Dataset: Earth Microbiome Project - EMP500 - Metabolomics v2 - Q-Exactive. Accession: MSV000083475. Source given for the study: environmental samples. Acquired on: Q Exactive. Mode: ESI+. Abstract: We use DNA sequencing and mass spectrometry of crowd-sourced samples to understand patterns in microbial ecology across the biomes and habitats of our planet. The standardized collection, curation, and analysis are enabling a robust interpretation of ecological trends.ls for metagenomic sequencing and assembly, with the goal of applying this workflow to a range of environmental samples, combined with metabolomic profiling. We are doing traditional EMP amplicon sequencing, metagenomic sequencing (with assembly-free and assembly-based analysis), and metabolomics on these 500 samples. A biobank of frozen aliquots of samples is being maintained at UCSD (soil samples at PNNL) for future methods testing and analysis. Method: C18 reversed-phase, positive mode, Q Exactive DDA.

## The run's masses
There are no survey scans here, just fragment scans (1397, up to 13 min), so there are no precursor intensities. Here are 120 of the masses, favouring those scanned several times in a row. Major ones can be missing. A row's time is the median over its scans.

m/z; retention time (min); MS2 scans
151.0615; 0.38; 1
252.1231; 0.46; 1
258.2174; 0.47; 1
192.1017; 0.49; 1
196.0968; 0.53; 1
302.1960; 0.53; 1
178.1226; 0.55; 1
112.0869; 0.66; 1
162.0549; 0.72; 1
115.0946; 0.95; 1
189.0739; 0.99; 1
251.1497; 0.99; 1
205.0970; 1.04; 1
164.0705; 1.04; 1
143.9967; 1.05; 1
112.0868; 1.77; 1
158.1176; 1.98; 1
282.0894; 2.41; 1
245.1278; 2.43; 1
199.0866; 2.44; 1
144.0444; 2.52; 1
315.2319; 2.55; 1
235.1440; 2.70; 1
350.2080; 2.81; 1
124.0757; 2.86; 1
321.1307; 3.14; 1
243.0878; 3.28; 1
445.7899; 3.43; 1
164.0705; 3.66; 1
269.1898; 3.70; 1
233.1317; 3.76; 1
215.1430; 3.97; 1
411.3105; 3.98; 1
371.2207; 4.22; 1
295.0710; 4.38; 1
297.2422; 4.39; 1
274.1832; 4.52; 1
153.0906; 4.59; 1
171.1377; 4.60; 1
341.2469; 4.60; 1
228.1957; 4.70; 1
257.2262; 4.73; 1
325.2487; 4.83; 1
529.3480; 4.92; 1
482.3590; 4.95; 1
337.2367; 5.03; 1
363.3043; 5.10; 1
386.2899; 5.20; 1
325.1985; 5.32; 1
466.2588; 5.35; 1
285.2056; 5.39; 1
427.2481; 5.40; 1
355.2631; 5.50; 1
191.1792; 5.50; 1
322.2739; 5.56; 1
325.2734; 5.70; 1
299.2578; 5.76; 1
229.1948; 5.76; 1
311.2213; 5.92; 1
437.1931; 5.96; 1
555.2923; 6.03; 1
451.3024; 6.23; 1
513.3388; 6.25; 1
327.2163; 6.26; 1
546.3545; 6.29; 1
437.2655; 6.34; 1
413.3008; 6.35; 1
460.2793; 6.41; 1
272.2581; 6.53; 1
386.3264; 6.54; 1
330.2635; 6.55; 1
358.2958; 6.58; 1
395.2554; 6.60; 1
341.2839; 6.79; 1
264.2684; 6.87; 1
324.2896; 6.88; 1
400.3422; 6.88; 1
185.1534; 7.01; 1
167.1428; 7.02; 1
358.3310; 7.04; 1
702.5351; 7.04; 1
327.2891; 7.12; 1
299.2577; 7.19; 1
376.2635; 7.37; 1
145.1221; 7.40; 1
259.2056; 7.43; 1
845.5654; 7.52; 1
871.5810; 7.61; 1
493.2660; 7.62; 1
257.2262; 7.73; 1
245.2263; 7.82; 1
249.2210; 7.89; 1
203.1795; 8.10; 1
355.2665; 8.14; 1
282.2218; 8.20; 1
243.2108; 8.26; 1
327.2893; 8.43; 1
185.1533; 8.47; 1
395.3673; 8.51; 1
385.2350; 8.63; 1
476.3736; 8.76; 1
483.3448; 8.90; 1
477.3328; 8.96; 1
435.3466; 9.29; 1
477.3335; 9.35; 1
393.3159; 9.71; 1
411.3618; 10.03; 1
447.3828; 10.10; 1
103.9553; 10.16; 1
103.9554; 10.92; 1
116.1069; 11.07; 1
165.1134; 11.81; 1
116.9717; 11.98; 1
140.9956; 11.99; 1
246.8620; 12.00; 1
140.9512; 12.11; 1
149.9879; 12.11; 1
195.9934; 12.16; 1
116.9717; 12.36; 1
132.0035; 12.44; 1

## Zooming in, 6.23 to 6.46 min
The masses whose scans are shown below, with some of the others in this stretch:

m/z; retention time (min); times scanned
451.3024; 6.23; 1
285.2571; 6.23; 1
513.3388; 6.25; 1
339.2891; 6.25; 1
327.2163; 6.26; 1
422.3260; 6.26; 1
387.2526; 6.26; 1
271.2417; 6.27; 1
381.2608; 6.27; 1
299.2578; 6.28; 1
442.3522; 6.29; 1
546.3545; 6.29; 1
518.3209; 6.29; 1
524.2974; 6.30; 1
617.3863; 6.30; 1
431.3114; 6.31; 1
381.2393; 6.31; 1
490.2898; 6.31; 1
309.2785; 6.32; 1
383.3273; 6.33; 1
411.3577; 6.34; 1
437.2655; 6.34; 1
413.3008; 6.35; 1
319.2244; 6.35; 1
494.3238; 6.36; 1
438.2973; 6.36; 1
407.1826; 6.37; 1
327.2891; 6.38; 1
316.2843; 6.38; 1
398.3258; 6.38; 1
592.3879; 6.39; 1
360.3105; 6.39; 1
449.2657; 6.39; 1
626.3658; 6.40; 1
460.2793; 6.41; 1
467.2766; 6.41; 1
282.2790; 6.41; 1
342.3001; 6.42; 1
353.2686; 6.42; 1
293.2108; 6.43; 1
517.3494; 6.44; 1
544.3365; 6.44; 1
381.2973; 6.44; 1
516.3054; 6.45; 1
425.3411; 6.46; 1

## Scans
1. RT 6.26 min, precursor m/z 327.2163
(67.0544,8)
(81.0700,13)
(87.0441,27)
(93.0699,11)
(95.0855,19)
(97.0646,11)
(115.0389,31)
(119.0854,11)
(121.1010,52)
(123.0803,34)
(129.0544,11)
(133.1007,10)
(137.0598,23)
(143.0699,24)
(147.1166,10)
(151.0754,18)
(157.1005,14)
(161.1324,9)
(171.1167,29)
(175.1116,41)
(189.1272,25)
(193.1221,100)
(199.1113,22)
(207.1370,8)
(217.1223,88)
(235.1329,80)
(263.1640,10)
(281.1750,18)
Ion formula probably C18H31O5+. Another ion of the same compound would help confirm this. Estimated probability 0.70.
Fragment ions:
- 67.0544: C5H7+
- 81.0700: C6H9+
- 87.0441: C4H7O2+
- 93.0699: C7H9+
- 95.0855: C7H11+
- 97.0646: C6H9O+
- 115.0389: C5H7O3+
- 119.0854: C9H11+
- 123.0803: C8H11O+
- 129.0544: C6H9O3+
- 133.1007: C10H13+
- 137.0598: C8H9O2+
- 143.0699: C7H11O3+
- 147.1166: C11H15+
- 151.0754: C9H11O2+
- 157.1005: C12H13+
- 161.1324: C12H17+
- 171.1167: C13H15+
- 175.1116: C12H15O+
- 193.1221: C12H17O2+
- 207.1370: C13H19O2+
- 263.1640: C16H23O3+
- 281.1750: C16H25O4+ loss of C2H6O

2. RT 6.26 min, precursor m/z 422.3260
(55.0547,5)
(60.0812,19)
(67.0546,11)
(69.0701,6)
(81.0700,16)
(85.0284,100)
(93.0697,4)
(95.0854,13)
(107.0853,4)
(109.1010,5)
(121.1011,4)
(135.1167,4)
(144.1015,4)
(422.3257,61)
Composition C25H44NO4+; not identified further. Estimated probability 1.00. Likely class: Fatty Acyls.
Fragment ions:
- 55.0547: C4H7+
- 60.0812: C3H10N+
- 67.0546: C5H7+
- 69.0701: C5H9+
- 81.0700: C6H9+
- 85.0284: C4H5O2+
- 95.0854: C7H11+
- 109.1010: C8H13+
- 422.3257: C25H44NO4+ precursor

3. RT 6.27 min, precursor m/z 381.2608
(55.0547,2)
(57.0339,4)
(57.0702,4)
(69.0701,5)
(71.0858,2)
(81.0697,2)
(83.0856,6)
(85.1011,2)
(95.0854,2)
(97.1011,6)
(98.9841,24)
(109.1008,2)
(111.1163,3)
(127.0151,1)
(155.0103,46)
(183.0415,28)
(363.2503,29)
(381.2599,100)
Ion formula probably C20H38NaO5+. Another ion of the same compound would help confirm this.

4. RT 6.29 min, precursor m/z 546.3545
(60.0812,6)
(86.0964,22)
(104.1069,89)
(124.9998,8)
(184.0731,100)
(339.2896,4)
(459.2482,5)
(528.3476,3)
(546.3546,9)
LPC 20:3, C28H52NO7P, [M+H]+; lysophosphatidylcholine by its class-specific fragments.
Fragment ions:
- 60.0812: C3H10N+
- 86.0964: C5H12N+
- 104.1069: C5H14NO+
- 124.9998: C2H6O4P+
- 184.0731: C5H15NO4P+
- 546.3546: C28H53NO7P+ precursor

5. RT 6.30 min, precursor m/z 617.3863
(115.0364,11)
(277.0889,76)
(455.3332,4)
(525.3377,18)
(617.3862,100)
Ion formula probably C30H58NaO11+. Estimated probability 0.58.
Fragment ions:
- 115.0364: C3H8NaO3+
- 277.0889: C9H18NaO8+
- 455.3332: C24H48NaO6+
- 525.3377: C27H50NaO8+ loss of C3H8O3
- 617.3862: C30H58NaO11+ precursor

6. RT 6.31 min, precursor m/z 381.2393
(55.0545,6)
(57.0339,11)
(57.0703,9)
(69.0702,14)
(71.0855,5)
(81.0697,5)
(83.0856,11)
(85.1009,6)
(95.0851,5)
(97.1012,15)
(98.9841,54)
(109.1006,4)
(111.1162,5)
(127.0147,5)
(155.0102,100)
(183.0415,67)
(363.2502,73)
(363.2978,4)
Ion formula probably C20H38KO4+. Another ion of the same compound would help confirm this. Estimated probability 0.89.
Fragment ions:
- 55.0545: C4H7+
- 57.0339: C3H5O+
- 57.0703: C4H9+
- 69.0702: C5H9+
- 71.0855: C5H11+
- 81.0697: C6H9+
- 83.0856: C6H11+
- 85.1009: C6H13+
- 95.0851: C7H11+
- 97.1012: C7H13+
- 98.9841: C2H4KO2+
- 109.1006: C8H13+
- 111.1162: C8H15+
- 127.0147: C4H8KO2+
- 155.0102: C5H8KO3+
- 183.0415: C7H12KO3+

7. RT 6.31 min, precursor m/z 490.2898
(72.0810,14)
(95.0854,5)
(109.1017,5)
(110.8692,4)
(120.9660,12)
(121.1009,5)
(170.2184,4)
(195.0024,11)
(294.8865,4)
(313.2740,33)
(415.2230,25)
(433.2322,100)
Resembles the [M+Na]+ spectrum of LPE 16:0 (m/z 476.2748); the precursor differs by +CH2. That gives C22H46NO7P ([M+Na]+). Probably one more CH2 (methylated form or homolog); the site is not known. The formula is firmer than the structure.
Fragment ions:
- 95.0854: C7H11+
- 109.1017: C8H13+
- 195.0024: C3H9NaO6P+
- 313.2740: C19H37O3+
- 415.2230: C19H37NaO6P+ loss of C3H9NO
- 433.2322: C19H39NaO7P+ loss of C3H7N

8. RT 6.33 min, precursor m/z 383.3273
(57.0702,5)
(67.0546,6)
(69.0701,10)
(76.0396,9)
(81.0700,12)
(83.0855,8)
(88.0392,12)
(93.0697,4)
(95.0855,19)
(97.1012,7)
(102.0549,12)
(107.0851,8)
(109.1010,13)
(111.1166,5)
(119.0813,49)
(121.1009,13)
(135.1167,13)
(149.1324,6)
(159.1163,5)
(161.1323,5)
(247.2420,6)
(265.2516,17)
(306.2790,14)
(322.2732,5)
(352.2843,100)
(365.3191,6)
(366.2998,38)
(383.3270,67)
Ion formula probably C22H43N2O3+. Estimated probability 0.53.
Fragment ions:
- 57.0702: C4H9+
- 67.0546: C5H7+
- 69.0701: C5H9+
- 76.0396: C2H6NO2+
- 81.0700: C6H9+
- 83.0855: C6H11+
- 88.0392: C3H6NO2+
- 93.0697: C7H9+
- 95.0855: C7H11+
- 97.1012: C7H13+
- 102.0549: C4H8NO2+
- 107.0851: C8H11+
- 109.1010: C8H13+
- 111.1166: C8H15+
- 119.0813: C4H11N2O2+
- 135.1167: C10H15+
- 149.1324: C11H17+
- 159.1163: C12H15+
- 161.1323: C12H17+
- 247.2420: C18H31+
- 265.2516: C18H33O+
- 306.2790: C20H36NO+ loss of C2H7NO2
- 322.2732: C20H36NO2+ loss of C2H7NO
- 352.2843: C21H38NO3+ loss of CH5N
- 366.2998: C22H40NO3+ loss of NH3
- 383.3270: C22H43N2O3+ precursor
Candidates for C22H42N2O3 [M+H]+, with the chance of each:
- 4-amino-2-[[(Z)-octadec-9-enoyl]amino]butanoic acid, CCCCCCCCC=CCCCCCCCC(=O)NC(CCN)C(=O)O (10%)
- other (90%)

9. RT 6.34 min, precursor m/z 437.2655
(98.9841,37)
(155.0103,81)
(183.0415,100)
Ion formula probably C21H42O7P+. Estimated probability 0.73.
Fragment ions:
- 98.9841: H4O4P+
- 155.0103: C3H8O5P+
- 183.0415: C5H12O5P+

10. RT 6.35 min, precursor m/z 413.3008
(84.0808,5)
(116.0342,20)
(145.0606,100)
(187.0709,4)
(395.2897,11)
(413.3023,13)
Composition C22H41N2O5+; not identified further. Estimated probability 0.99.
Fragment ions:
- 84.0808: C5H10N+
- 116.0342: C4H6NO3+
- 145.0606: C5H9N2O3+
- 395.2897: C22H39N2O4+ loss of H2O
- 413.3023: C22H41N2O5+ precursor

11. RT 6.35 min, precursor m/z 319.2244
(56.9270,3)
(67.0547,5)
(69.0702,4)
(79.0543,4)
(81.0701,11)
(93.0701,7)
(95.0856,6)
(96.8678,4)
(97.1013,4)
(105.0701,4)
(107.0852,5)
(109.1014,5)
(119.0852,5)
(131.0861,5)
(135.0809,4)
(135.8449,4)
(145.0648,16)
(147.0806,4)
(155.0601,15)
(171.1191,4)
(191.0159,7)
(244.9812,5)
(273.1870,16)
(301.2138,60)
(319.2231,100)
Ion C18H32NaO3+, likely [M+Na]+ of C18H32O3; structure open. A better scan would help confirm this. Estimated probability 0.80.
Fragment ions:
- 67.0547: C5H7+
- 69.0702: C5H9+
- 79.0543: C6H7+
- 81.0701: C6H9+
- 93.0701: C7H9+
- 95.0856: C7H11+
- 97.1013: C7H13+
- 105.0701: C8H9+
- 107.0852: C8H11+
- 109.1014: C8H13+
- 119.0852: C9H11+
- 131.0861: C10H11+
- 135.0809: C9H11O+
- 147.0806: C10H11O+
- 301.2138: C18H30NaO2+ loss of H2O
- 319.2231: C18H32NaO3+ precursor

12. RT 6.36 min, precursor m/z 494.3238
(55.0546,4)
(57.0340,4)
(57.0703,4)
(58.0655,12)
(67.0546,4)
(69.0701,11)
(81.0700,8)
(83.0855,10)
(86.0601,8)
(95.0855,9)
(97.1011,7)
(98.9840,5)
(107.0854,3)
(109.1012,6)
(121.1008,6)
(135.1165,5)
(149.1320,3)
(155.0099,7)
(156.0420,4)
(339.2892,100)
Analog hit: LPE 18:1 | [M+H]+ | delta +14.0157 | +CH2. Formula C24H48NO7P, [M+H]+. Likely change: one more CH2 (methylated form or homolog). The scaffold is a hypothesis.
Fragment ions:
- 55.0546: C4H7+
- 57.0340: C3H5O+
- 57.0703: C4H9+
- 67.0546: C5H7+
- 69.0701: C5H9+
- 81.0700: C6H9+
- 83.0855: C6H11+
- 95.0855: C7H11+
- 97.1011: C7H13+
- 98.9840: H4O4P+
- 107.0854: C8H11+
- 109.1012: C8H13+
- 135.1165: C10H15+
- 149.1320: C11H17+
- 155.0099: C3H8O5P+
- 156.0420: C3H11NO4P+
- 339.2892: C21H39O3+

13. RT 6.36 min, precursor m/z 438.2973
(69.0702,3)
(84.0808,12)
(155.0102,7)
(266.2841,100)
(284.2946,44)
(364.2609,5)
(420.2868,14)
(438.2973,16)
C21H44NO6P, seen as [M+H]+: LPE O-16:1.
Fragment ions:
- 84.0808: C5H10N+
- 155.0102: C3H8O5P+
- 266.2841: C18H36N+
- 284.2946: C18H38NO+
- 364.2609: C18H39NO4P+ loss of C3H6O2
- 420.2868: C21H43NO5P+ loss of H2O
- 438.2973: C21H45NO6P+ precursor

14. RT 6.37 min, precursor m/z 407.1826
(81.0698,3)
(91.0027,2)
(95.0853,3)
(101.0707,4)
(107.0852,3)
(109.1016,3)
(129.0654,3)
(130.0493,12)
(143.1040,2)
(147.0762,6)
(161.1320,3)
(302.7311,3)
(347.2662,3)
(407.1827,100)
Ion formula probably C23H28NaO5+. Another ion of the same compound would help confirm this.

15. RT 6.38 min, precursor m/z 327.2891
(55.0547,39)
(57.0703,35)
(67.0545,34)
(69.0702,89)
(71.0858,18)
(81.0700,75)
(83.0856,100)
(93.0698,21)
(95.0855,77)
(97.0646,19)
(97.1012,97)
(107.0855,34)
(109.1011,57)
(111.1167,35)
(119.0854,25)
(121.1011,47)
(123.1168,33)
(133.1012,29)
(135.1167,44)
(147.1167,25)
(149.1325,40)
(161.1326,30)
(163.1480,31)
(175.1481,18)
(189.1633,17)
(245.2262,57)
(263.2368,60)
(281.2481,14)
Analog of FA 18:2 ethyl ester; mass difference +18.0106, +H2O. That gives C20H39O3+. Most simply water added: a hydrated form, or a less dehydrated ion of the same compound, position undetermined. The link is tentative.
Fragment ions:
- 81.0700: C6H9+
- 83.0856: C6H11+
- 93.0698: C7H9+
- 95.0855: C7H11+
- 97.0646: C6H9O+
- 97.1012: C7H13+
- 107.0855: C8H11+
- 109.1011: C8H13+
- 111.1167: C8H15+
- 119.0854: C9H11+
- 123.1168: C9H15+
- 133.1012: C10H13+
- 135.1167: C10H15+
- 147.1167: C11H15+
- 149.1325: C11H17+
- 161.1326: C12H17+
- 163.1480: C12H19+
- 175.1481: C13H19+
- 245.2262: C18H29+
- 263.2368: C18H31O+
- 281.2481: C18H33O2+ loss of C2H6O

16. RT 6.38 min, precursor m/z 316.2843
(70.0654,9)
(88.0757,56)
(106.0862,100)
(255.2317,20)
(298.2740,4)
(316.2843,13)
Likely N,N-bis(2-hydroxyethyl)tetradecanamide, CCCCCCCCCCCCCC(=O)N(CCO)CCO or a close isomer (C18H37NO3, [M+H]+). Estimated probability 0.73. Likely class: Fatty Acyls.
Fragment ions:
- 70.0654: C4H8N+
- 88.0757: C4H10NO+
- 106.0862: C4H12NO2+
- 255.2317: C16H31O2+ loss of C2H7NO
- 316.2843: C18H38NO3+ precursor

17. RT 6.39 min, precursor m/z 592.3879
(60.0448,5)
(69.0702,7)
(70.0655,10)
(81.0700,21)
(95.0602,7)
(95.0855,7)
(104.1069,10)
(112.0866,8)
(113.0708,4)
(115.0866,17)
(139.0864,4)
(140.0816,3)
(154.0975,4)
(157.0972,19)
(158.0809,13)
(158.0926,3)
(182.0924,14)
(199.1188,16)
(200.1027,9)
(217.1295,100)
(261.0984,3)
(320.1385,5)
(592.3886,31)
Ion formula probably C31H54N5O4S+. Estimated probability 0.87.
Fragment ions:
- 60.0448: C2H6NO+
- 69.0702: C5H9+
- 70.0655: C4H8N+
- 81.0700: C6H9+
- 95.0602: C5H7N2+
- 95.0855: C7H11+
- 104.1069: C5H14NO+
- 112.0866: C5H10N3+
- 115.0866: C5H11N2O+
- 157.0972: C7H13N2O2+
- 158.0809: C7H12NO3+
- 182.0924: C8H12N3O2+
- 199.1188: C8H15N4O2+
- 200.1027: C8H14N3O3+
- 217.1295: C8H17N4O3+
- 592.3886: C31H54N5O4S+ precursor

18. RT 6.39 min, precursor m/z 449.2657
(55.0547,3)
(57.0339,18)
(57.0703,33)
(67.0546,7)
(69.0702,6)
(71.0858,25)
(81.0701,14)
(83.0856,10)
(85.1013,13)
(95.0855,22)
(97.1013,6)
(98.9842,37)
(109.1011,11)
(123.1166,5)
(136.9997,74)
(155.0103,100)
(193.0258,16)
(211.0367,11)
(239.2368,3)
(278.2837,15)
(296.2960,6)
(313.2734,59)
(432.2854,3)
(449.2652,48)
By mass alone: 109.1011 C8H13+, 97.1013 C7H13+, 95.0855 C7H11+, 85.1013 C6H13+, 83.0856 C6H11+, 81.0701 C6H9+, 71.0858 C5H11+, 69.0702 C5H9+, 67.0546 C5H7+, 57.0703 C4H9+, 57.0339 C3H5O+. Tentative formulas, best first: C22H42O7P+ 0.45. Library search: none.

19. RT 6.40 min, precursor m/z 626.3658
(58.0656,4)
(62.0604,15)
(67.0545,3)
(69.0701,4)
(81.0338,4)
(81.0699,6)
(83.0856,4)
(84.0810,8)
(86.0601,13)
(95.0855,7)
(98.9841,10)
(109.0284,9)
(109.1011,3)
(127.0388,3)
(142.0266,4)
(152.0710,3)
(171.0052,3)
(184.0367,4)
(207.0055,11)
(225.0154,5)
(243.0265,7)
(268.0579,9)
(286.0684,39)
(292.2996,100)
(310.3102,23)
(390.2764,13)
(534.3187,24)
Ion formula probably C29H57NO11P+. Estimated probability 0.57.
Fragment ions:
- 58.0656: C3H8N+
- 62.0604: C2H8NO+
- 81.0699: C6H9+
- 84.0810: C5H10N+
- 86.0601: C4H8NO+
- 95.0855: C7H11+
- 98.9841: H4O4P+
- 109.0284: C6H5O2+
- 142.0266: C2H9NO4P+
- 184.0367: C4H11NO5P+
- 207.0055: C6H8O6P+
- 225.0154: C6H10O7P+
- 243.0265: C6H12O8P+
- 268.0579: C8H15NO7P+
- 286.0684: C8H17NO8P+
- 292.2996: C20H38N+
- 310.3102: C20H40NO+
- 390.2764: C20H41NO4P+
- 534.3187: C26H49NO8P+ loss of C3H8O3

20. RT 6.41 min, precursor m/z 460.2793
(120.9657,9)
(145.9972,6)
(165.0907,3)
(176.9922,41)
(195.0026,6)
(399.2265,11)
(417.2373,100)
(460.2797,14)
Appears at about the same time as scan 13, and together they fit one molecule, C21H44NO6P, as [M+H]+ there and [M+Na]+ here. Tentatively the lipid LPE O-16:1 (C21H44NO6P, [M+Na]+). Estimated probability 0.54.
Fragment ions:
- 145.9972: C2H6NNaO3P+
- 176.9922: C3H7NaO5P+
- 195.0026: C3H9NaO6P+
- 399.2265: C19H37NaO5P+ loss of C2H7NO
- 417.2373: C19H39NaO6P+ loss of C2H5N
- 460.2797: C21H44NNaO6P+ precursor

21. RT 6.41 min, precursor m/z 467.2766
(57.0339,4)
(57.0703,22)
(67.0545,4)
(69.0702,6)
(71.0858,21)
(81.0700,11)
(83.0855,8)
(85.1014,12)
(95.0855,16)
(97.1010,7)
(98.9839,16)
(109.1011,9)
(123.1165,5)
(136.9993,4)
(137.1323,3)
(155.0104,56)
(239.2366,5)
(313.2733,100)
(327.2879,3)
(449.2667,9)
Ion formula probably C22H44O8P+. Estimated probability 0.68.
Fragment ions:
- 57.0703: C4H9+
- 67.0545: C5H7+
- 69.0702: C5H9+
- 71.0858: C5H11+
- 81.0700: C6H9+
- 83.0855: C6H11+
- 85.1014: C6H13+
- 95.0855: C7H11+
- 97.1010: C7H13+
- 98.9839: H4O4P+
- 109.1011: C8H13+
- 123.1165: C9H15+
- 136.9993: C3H6O4P+
- 155.0104: C3H8O5P+
- 239.2366: C16H31O+
- 313.2733: C19H37O3+
- 449.2667: C22H42O7P+ loss of H2O

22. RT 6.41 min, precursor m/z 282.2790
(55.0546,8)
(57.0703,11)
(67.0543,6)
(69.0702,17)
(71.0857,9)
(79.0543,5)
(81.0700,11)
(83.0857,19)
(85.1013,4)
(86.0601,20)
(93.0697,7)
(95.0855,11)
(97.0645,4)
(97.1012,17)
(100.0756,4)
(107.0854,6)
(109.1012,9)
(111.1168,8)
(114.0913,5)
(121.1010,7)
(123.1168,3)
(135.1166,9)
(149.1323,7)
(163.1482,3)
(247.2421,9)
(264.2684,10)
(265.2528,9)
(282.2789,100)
Composition C18H36NO+; not identified further. Estimated probability 1.00. Likely class: Fatty Acyls.
Fragment ions:
- 55.0546: C4H7+
- 57.0703: C4H9+
- 67.0543: C5H7+
- 69.0702: C5H9+
- 71.0857: C5H11+
- 79.0543: C6H7+
- 81.0700: C6H9+
- 83.0857: C6H11+
- 85.1013: C6H13+
- 86.0601: C4H8NO+
- 93.0697: C7H9+
- 95.0855: C7H11+
- 97.0645: C6H9O+
- 97.1012: C7H13+
- 100.0756: C5H10NO+
- 107.0854: C8H11+
- 109.1012: C8H13+
- 111.1168: C8H15+
- 114.0913: C6H12NO+
- 123.1168: C9H15+
- 135.1166: C10H15+
- 149.1323: C11H17+
- 247.2421: C18H31+ loss of H2O + NH3
- 264.2684: C18H34N+ loss of H2O
- 265.2528: C18H33O+ loss of NH3
- 282.2789: C18H36NO+ precursor

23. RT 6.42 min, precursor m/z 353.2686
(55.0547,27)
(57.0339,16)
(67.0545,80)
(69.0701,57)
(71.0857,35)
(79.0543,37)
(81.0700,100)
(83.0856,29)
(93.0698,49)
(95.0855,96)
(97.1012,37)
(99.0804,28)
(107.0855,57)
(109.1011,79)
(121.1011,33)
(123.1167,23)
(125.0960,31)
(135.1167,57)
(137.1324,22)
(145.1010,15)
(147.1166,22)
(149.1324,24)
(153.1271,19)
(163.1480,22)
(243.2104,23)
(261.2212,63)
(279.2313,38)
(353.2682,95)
Tentatively the lipid MG 18:3 (C21H36O4, [M+H]+). Estimated probability 0.56.
Fragment ions:
- 55.0547: C4H7+
- 57.0339: C3H5O+
- 67.0545: C5H7+
- 69.0701: C5H9+
- 71.0857: C5H11+
- 79.0543: C6H7+
- 81.0700: C6H9+
- 83.0856: C6H11+
- 93.0698: C7H9+
- 95.0855: C7H11+
- 97.1012: C7H13+
- 99.0804: C6H11O+
- 107.0855: C8H11+
- 109.1011: C8H13+
- 123.1167: C9H15+
- 125.0960: C8H13O+
- 135.1167: C10H15+
- 137.1324: C10H17+
- 145.1010: C11H13+
- 147.1166: C11H15+
- 149.1324: C11H17+
- 153.1271: C10H17O+
- 163.1480: C12H19+
- 243.2104: C18H27+
- 261.2212: C18H29O+ loss of C3H8O3
- 279.2313: C18H31O2+ loss of C3H6O2
- 353.2682: C21H37O4+ precursor

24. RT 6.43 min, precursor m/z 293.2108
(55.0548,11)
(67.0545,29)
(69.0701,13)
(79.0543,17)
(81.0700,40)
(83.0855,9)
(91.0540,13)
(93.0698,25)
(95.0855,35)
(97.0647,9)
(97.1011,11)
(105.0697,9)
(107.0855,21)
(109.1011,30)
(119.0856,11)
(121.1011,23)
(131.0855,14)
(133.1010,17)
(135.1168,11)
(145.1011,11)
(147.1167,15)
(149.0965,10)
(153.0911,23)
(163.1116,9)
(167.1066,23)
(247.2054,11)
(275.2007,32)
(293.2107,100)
Composition C18H29O3+; not identified further. Estimated probability 1.00.
Fragment ions:
- 55.0548: C4H7+
- 67.0545: C5H7+
- 69.0701: C5H9+
- 79.0543: C6H7+
- 81.0700: C6H9+
- 83.0855: C6H11+
- 91.0540: C7H7+
- 93.0698: C7H9+
- 95.0855: C7H11+
- 97.0647: C6H9O+
- 97.1011: C7H13+
- 105.0697: C8H9+
- 107.0855: C8H11+
- 109.1011: C8H13+
- 119.0856: C9H11+
- 131.0855: C10H11+
- 133.1010: C10H13+
- 135.1168: C10H15+
- 145.1011: C11H13+
- 147.1167: C11H15+
- 149.0965: C10H13O+
- 153.0911: C9H13O2+
- 163.1116: C11H15O+
- 167.1066: C10H15O2+
- 247.2054: C17H27O+ loss of CH2O2
- 275.2007: C18H27O2+ loss of H2O
- 293.2107: C18H29O3+ precursor

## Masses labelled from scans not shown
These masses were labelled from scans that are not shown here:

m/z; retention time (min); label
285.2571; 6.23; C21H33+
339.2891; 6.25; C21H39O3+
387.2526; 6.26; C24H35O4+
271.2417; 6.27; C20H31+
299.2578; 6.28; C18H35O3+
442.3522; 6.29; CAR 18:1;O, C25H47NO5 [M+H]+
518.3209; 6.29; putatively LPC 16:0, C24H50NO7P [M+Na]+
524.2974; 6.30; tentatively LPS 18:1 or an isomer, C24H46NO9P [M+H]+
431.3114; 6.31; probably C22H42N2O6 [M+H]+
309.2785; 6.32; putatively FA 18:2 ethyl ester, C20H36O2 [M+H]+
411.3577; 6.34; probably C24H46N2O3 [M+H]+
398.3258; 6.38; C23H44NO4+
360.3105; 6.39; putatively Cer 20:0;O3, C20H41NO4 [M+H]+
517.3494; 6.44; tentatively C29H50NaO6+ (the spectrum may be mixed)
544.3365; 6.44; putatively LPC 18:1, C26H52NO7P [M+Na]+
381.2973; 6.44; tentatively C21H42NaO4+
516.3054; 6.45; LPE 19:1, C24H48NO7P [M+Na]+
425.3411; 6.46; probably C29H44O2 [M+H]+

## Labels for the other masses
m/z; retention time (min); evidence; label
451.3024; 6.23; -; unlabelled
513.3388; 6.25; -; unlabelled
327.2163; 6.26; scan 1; tentatively C18H31O5+
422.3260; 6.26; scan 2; C25H44NO4+
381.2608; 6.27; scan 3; tentatively C20H38NaO5+
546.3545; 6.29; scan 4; LPC 20:3, C28H52NO7P [M+H]+
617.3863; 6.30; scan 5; tentatively C30H58NaO11+
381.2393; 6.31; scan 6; tentatively C20H38KO4+
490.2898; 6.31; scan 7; probably C22H46NO7P [M+Na]+
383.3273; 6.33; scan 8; tentatively C22H43N2O3+
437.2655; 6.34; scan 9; tentatively C21H42O7P+
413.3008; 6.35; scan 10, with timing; probably [M+H-H2O]+ of the molecule that gives 431.3114 (C22H42N2O6)
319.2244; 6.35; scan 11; probably C18H32O3 [M+Na]+
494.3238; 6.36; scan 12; probably C24H48NO7P [M+H]+
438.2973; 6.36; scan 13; putatively LPE O-16:1, C21H44NO6P [M+H]+
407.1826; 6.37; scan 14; tentatively C23H28NaO5+
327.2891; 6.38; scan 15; C20H39O3+
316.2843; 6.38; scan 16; likely N,N-bis(2-hydroxyethyl)tetradecanamide or an isomer, C18H37NO3 [M+H]+, usually a lab contaminant
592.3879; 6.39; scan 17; tentatively C31H54N5O4S+
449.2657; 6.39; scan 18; unlabelled
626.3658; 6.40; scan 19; tentatively C29H57NO11P+
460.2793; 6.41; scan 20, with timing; probably [M+Na]+ of the molecule that gives 438.2973 (putatively LPE O-16:1)
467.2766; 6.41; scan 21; tentatively C22H44O8P+
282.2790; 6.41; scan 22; C18H36NO+
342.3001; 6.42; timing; probably [M+H-H2O]+ of the molecule that gives 360.3105 (putatively Cer 20:0;O3)
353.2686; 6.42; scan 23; tentatively MG 18:3, C21H36O4 [M+H]+
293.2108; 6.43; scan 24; C18H29O3+

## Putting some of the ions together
- At 6.31 min, 2 masses probably come from one molecule, C22H42N2O6: 431.3114 [M+H]+ and 413.3008 [M+H-H2O]+.
- At 6.36 min, 2 masses probably come from one molecule, putatively LPE O-16:1 (C21H44NO6P): 438.2973 [M+H]+ and 460.2793 [M+Na]+.
- At 6.39 min, 2 masses probably come from one molecule, putatively Cer 20:0;O3 (C20H41NO4): 360.3105 [M+H]+ and 342.3001 [M+H-H2O]+.